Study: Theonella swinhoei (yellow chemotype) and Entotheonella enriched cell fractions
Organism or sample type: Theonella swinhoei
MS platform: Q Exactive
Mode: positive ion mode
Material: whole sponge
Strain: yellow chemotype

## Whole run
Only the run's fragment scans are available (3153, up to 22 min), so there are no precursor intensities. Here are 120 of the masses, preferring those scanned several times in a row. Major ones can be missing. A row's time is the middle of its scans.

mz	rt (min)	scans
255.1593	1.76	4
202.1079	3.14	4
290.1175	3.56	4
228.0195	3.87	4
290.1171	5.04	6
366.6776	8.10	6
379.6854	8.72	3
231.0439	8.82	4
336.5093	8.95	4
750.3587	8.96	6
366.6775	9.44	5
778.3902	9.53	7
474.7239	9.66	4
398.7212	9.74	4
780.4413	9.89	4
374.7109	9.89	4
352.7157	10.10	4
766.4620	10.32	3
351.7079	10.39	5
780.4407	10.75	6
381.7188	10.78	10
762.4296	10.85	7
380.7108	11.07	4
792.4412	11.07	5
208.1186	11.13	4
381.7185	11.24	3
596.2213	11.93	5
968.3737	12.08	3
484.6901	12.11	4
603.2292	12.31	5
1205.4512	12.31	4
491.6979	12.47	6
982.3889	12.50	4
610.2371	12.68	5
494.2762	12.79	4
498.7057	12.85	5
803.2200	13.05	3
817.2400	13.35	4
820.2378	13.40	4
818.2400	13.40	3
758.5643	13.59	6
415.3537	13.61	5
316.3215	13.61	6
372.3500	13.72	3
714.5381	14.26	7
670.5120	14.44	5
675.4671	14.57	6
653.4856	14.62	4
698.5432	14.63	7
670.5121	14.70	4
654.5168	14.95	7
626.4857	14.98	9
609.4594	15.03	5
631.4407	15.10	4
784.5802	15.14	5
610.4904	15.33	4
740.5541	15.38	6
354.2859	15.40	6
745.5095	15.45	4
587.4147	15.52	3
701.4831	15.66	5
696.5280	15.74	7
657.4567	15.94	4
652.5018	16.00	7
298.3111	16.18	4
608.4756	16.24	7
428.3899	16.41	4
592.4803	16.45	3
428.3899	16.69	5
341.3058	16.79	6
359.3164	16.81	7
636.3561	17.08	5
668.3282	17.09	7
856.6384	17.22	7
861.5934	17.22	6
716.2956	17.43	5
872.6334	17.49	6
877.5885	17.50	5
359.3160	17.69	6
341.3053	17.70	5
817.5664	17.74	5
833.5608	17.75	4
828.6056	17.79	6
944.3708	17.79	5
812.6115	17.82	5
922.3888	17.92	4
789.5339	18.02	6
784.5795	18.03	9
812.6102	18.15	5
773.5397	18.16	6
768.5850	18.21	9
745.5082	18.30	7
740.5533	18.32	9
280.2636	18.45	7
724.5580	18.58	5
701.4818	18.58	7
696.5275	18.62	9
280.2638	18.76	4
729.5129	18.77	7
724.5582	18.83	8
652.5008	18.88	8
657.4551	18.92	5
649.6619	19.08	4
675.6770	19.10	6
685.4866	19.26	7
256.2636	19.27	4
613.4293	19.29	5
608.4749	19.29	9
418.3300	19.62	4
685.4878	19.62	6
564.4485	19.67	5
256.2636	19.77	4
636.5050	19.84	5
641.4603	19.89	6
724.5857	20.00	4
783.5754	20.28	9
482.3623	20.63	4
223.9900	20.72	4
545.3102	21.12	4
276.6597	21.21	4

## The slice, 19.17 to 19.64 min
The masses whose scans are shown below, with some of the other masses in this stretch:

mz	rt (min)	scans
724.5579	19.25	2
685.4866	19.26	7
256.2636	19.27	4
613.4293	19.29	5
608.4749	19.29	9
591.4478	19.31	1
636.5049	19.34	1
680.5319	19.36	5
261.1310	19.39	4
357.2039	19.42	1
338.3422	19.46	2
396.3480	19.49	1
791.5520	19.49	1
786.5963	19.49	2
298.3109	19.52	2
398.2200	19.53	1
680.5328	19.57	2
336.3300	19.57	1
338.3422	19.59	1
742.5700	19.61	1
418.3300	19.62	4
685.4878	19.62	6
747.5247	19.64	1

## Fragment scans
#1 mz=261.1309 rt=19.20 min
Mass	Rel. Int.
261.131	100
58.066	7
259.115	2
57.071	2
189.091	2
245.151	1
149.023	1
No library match. Formula: undetermined. Small ions: 58.066 C3H8N+, 57.071 C4H9+.

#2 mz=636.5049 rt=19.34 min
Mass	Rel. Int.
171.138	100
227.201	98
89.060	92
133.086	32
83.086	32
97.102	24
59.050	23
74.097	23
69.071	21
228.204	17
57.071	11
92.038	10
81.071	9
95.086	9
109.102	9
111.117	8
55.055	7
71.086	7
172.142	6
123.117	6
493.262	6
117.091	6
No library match. Candidate ion formulas, none certain: C34H70NO9+ 0.70. If C34H70NO9+: assigned ions: 227.201 C14H27O2+, 171.138 C10H19O2+, 123.117 C9H15+, 117.091 C6H13O2+, 111.117 C8H15+, 109.102 C8H13+, 97.102 C7H13+, 95.086 C7H11+, 83.086 C6H11+, 81.071 C6H9+, 71.086 C5H11+, 69.071 C5H9+, 59.050 C3H7O+, 57.071 C4H9+, 55.055 C4H7+.

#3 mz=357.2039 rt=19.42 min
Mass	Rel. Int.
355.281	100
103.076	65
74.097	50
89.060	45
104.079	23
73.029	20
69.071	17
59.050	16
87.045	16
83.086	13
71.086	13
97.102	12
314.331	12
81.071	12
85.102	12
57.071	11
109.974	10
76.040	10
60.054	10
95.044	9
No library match. Formula: undetermined. Small ions: 103.076 C5H11O2+, 97.102 C7H13+, 89.060 C4H9O2+, 87.045 C4H7O2+, 85.102 C6H13+, 83.086 C6H11+, 81.071 C6H9+, 76.040 C2H6NO2+, 74.097 C4H12N+, 73.029 C3H5O2+, 71.086 C5H11+, 69.071 C5H9+, 59.050 C3H7O+.

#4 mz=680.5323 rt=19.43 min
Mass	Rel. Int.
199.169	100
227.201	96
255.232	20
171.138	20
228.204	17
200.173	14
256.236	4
Ion C36H74NO10+, likely [M+NH4]+ of C36H70O10; structure open.
Possible structures for C36H70O10 [M+NH4]+ (probability): CCCCCCCCCCCC(=O)OCCOCCOCCOCCOCCOCCOCCOC(=O)CCCCCCCCC: 0.50; CCCCCCCCCCCCCC(=O)OCCOCCOCCOCCOCCOCCOCCOC(=O)CCCCCCC (in silico): 0.06; something else: 0.44
Peaks: m/z 255.232 C16H31O2+; m/z 227.201 C14H27O2+; m/z 199.169 C12H23O2+; m/z 171.138 C10H19O2+

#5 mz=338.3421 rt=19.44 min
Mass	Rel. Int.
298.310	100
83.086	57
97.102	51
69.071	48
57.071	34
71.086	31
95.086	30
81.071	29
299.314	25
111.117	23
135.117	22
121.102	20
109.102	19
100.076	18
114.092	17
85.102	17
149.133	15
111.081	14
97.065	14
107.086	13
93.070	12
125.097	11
Likely the lipid FA 22:1 amide (C22H43NO, [M+H]+).
Peaks: m/z 298.310 C19H40NO+ loss of C3H4; m/z 149.133 C11H17+; m/z 135.117 C10H15+; m/z 125.097 C8H13O+; m/z 121.102 C9H13+; m/z 114.092 C6H12NO+; m/z 111.117 C8H15+; m/z 111.081 C7H11O+; m/z 109.102 C8H13+; m/z 107.086 C8H11+; m/z 100.076 C5H10NO+; m/z 97.102 C7H13+; m/z 97.065 C6H9O+; m/z 95.086 C7H11+; m/z 93.070 C7H9+; m/z 85.102 C6H13+; m/z 83.086 C6H11+; m/z 81.071 C6H9+; m/z 71.086 C5H11+; m/z 69.071 C5H9+; m/z 57.071 C4H9+

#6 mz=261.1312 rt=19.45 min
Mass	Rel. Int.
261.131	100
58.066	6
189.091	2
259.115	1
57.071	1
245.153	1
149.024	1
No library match. Formula: undetermined. Small ions: 58.066 C3H8N+, 57.071 C4H9+.

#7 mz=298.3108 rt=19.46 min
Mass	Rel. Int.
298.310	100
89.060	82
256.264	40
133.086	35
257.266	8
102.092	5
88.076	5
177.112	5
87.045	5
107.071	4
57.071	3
The ion is C19H40NO+. A better scan would help confirm this.

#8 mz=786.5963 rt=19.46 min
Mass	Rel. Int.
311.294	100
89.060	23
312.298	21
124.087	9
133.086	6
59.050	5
[M+NH4]+ of C40H80O13; a weak lead is CCCCCCCCCCCCCCCCCC(=O)OCCOCCOCCOCCOCCOCCOCCOCCOCCOCCOCCO or something close to it. Likely class: Fatty Acyls.
Peaks: m/z 311.294 C20H39O2+; m/z 133.086 C6H13O3+; m/z 89.060 C4H9O2+; m/z 59.050 C3H7O+

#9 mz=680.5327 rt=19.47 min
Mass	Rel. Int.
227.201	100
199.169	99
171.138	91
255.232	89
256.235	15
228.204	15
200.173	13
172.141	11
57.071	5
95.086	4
Ion C36H74NO10+, likely [M+NH4]+ of C36H70O10; structure open. Likely class: Fatty Acyls.
Possible structures for C36H70O10 [M+NH4]+ (probability): CCCCCCCCCCCC(=O)OCCOCCOCCOCCOCCOCCOCCOC(=O)CCCCCCCCC: 0.50; CCCCCCCCCCCCCC(=O)OCCOCCOCCOCCOCCOCCOCCOC(=O)CCCCCCC (in silico): 0.06; something else: 0.44
Peaks: m/z 255.232 C16H31O2+; m/z 227.201 C14H27O2+; m/z 199.169 C12H23O2+; m/z 171.138 C10H19O2+; m/z 57.071 C4H9+

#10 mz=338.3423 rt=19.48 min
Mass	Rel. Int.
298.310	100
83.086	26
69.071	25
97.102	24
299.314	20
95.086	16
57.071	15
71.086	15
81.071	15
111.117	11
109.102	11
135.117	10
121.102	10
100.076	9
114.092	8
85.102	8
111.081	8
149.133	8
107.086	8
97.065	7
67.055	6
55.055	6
Likely the lipid FA 22:1 amide (C22H43NO, [M+H]+).
Peaks: m/z 298.310 C19H40NO+ loss of C3H4; m/z 149.133 C11H17+; m/z 135.117 C10H15+; m/z 121.102 C9H13+; m/z 114.092 C6H12NO+; m/z 111.117 C8H15+; m/z 111.081 C7H11O+; m/z 109.102 C8H13+; m/z 107.086 C8H11+; m/z 100.076 C5H10NO+; m/z 97.102 C7H13+; m/z 97.065 C6H9O+; m/z 95.086 C7H11+; m/z 85.102 C6H13+; m/z 83.086 C6H11+; m/z 81.071 C6H9+; m/z 71.086 C5H11+; m/z 69.071 C5H9+; m/z 67.055 C5H7+; m/z 57.071 C4H9+; m/z 55.055 C4H7+

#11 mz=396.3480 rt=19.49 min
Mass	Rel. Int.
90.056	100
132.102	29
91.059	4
Ion C24H46NO3+, likely [M+H]+ of C24H45NO3; structure open.
Peaks: m/z 132.102 C6H14NO2+; m/z 90.056 C3H8NO2+

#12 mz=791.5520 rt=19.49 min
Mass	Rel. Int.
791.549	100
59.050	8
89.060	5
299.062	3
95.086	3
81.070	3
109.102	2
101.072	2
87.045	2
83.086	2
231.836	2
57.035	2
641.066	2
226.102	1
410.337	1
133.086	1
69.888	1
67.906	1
Comes out with scan 8, and the two masses fit one molecule, C40H80O13, as [M+NH4]+ there and [M+Na]+ here. [M+Na]+ of C40H80O13; a weak lead is CCCCCCCCCCCCCCCCCC(=O)OCCOCCOCCOCCOCCOCCOCCOCCOCCOCCOCCO or something close to it. Another ion of the same compound would help confirm this.
Peaks: m/z 791.549 C40H80NaO13+ precursor; m/z 299.062 C9H15O11+; m/z 133.086 C6H13O3+; m/z 109.102 C8H13+; m/z 95.086 C7H11+; m/z 89.060 C4H9O2+; m/z 87.045 C4H7O2+; m/z 83.086 C6H11+; m/z 81.070 C6H9+; m/z 59.050 C3H7O+; m/z 57.035 C3H5O+

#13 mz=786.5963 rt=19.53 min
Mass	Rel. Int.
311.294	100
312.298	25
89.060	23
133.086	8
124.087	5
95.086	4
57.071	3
[M+NH4]+ of C40H80O13; a weak lead is CCCCCCCCCCCCCCCCCC(=O)OCCOCCOCCOCCOCCOCCOCCOCCOCCOCCOCCO or something close to it.
Peaks: m/z 311.294 C20H39O2+; m/z 133.086 C6H13O3+; m/z 89.060 C4H9O2+

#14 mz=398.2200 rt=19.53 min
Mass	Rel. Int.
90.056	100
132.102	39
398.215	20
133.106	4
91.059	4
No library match. Candidate ion formulas, none certain: C17H36NO7S+ 0.29. Small ions: 132.102 C6H14NO2+, 90.056 C3H8NO2+.

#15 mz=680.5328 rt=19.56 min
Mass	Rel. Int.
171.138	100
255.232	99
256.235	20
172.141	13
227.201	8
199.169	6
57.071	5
Ion C36H74NO10+, likely [M+NH4]+ of C36H70O10; structure open.
Possible structures for C36H70O10 [M+NH4]+ (probability): CCCCCCCCCCCCCC(=O)OCCOCCOCCOCCOCCOCCOCCOC(=O)CCCCCCC (in silico): 0.20; something else: 0.80
Peaks: m/z 255.232 C16H31O2+; m/z 227.201 C14H27O2+; m/z 199.169 C12H23O2+; m/z 171.138 C10H19O2+; m/z 57.071 C4H9+

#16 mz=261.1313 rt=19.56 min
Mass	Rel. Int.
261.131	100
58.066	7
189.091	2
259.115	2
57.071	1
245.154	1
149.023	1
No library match. Formula: undetermined. Small ions: 58.066 C3H8N+, 57.071 C4H9+.

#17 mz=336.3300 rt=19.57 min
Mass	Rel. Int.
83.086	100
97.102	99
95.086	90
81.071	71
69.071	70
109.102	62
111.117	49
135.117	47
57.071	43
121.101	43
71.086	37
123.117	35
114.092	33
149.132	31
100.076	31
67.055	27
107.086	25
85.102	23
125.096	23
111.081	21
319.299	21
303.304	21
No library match. Formula: undetermined. Small ions: 135.117 C10H15+, 125.096 C8H13O+, 123.117 C9H15+, 121.101 C9H13+, 114.092 C6H12NO+, 111.117 C8H15+, 111.081 C7H11O+, 109.102 C8H13+, 107.086 C8H11+, 100.076 C5H10NO+, 97.102 C7H13+, 95.086 C7H11+, 85.102 C6H13+, 83.086 C6H11+, 81.071 C6H9+, 71.086 C5H11+, 69.071 C5H9+, 67.055 C5H7+, 57.071 C4H9+.

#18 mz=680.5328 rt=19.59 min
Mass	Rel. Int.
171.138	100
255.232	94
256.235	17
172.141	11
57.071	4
Ion C36H74NO10+, likely [M+NH4]+ of C36H70O10; structure open.
Possible structures for C36H70O10 [M+NH4]+ (probability): CCCCCCCCCCCCCC(=O)OCCOCCOCCOCCOCCOCCOCCOC(=O)CCCCCCC (in silico): 0.20; something else: 0.80
Peaks: m/z 255.232 C16H31O2+; m/z 171.138 C10H19O2+; m/z 57.071 C4H9+

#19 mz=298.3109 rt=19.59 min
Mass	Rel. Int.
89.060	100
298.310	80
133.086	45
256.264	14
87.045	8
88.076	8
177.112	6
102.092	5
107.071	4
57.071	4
Ion formula probably C19H40NO+. Some main peaks are unassigned, so the spectrum may be mixed.

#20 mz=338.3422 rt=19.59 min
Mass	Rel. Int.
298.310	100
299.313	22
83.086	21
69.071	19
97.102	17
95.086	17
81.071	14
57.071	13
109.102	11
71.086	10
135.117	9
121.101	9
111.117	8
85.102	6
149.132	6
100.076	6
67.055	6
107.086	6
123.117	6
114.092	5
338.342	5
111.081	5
The ion is C22H44NO+.

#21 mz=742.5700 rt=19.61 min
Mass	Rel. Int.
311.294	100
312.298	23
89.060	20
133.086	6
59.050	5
[M+NH4]+ of C38H76O12; a weak lead is CCCCCCCCCCCCCCCCCC(=O)OCCOCCOCCOCCOCCOCCOCCOCCOCCOCCO or something close to it. Likely class: Fatty Acyls.
Peaks: m/z 311.294 C20H39O2+; m/z 133.086 C6H13O3+; m/z 89.060 C4H9O2+; m/z 59.050 C3H7O+

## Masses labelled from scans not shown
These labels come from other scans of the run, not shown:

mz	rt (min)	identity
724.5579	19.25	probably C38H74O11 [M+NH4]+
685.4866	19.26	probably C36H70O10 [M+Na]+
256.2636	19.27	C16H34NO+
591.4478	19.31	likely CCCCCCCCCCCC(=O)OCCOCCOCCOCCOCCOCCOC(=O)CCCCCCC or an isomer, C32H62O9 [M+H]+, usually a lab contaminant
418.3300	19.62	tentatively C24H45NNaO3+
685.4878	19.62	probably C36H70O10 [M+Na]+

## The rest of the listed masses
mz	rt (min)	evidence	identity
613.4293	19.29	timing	probably [M+Na]+ of the molecule that gives 591.4478 (C32H62O9), usually a lab contaminant
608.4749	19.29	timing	probably [M+NH4]+ of the molecule that gives 591.4478 (C32H62O9), usually a lab contaminant
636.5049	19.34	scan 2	unknown
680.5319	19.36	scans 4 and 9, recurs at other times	probably C36H70O10 [M+NH4]+ (perhaps background, or a peak's tail)
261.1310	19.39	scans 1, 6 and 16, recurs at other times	unknown (perhaps background, or a peak's tail)
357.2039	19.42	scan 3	unknown
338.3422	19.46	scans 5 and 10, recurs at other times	likely FA 22:1 amide, C22H43NO [M+H]+, usually a lab contaminant (perhaps background, or a peak's tail)
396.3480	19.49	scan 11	probably C24H45NO3 [M+H]+
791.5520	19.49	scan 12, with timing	probably [M+Na]+ of the molecule that gives 786.5963 (C40H80O13), usually a lab contaminant
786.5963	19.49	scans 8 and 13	tentatively CCCCCCCCCCCCCCCCCC(=O)OCCOCCOCCOCCOCCOCCOCCOCCOCCOCCOCCO or an isomer, C40H80O13 [M+NH4]+, usually a lab contaminant
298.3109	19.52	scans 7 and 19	probably C19H40NO+
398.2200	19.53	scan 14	unknown
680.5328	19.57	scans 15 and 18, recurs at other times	probably C36H70O10 [M+NH4]+ (perhaps background, or a peak's tail)
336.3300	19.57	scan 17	unknown
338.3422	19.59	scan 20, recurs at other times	probably C22H44NO+ (perhaps background, or a peak's tail)
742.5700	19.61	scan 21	tentatively CCCCCCCCCCCCCCCCCC(=O)OCCOCCOCCOCCOCCOCCOCCOCCOCCOCCO or an isomer, C38H76O12 [M+NH4]+, usually a lab contaminant
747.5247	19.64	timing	probably [M+Na]+ of the molecule that gives 742.5700 (C38H76O12), usually a lab contaminant

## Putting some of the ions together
- At 19.31 min, 3 masses probably come from one molecule, likely CCCCCCCCCCCC(=O)OCCOCCOCCOCCOCCOCCOC(=O)CCCCCCC or an isomer (C32H62O9), usually a lab contaminant: 591.4478 [M+H]+, 613.4293 [M+Na]+ and 608.4749 [M+NH4]+.
- At 19.49 min, 2 masses probably come from one molecule, tentatively CCCCCCCCCCCCCCCCCC(=O)OCCOCCOCCOCCOCCOCCOCCOCCOCCOCCOCCO or an isomer (C40H80O13), usually a lab contaminant: 786.5963 [M+NH4]+ and 791.5520 [M+Na]+.
- At 19.61 min, 2 masses probably come from one molecule, tentatively CCCCCCCCCCCCCCCCCC(=O)OCCOCCOCCOCCOCCOCCOCCOCCOCCOCCO or an isomer (C38H76O12), usually a lab contaminant: 742.5700 [M+NH4]+ and 747.5247 [M+Na]+.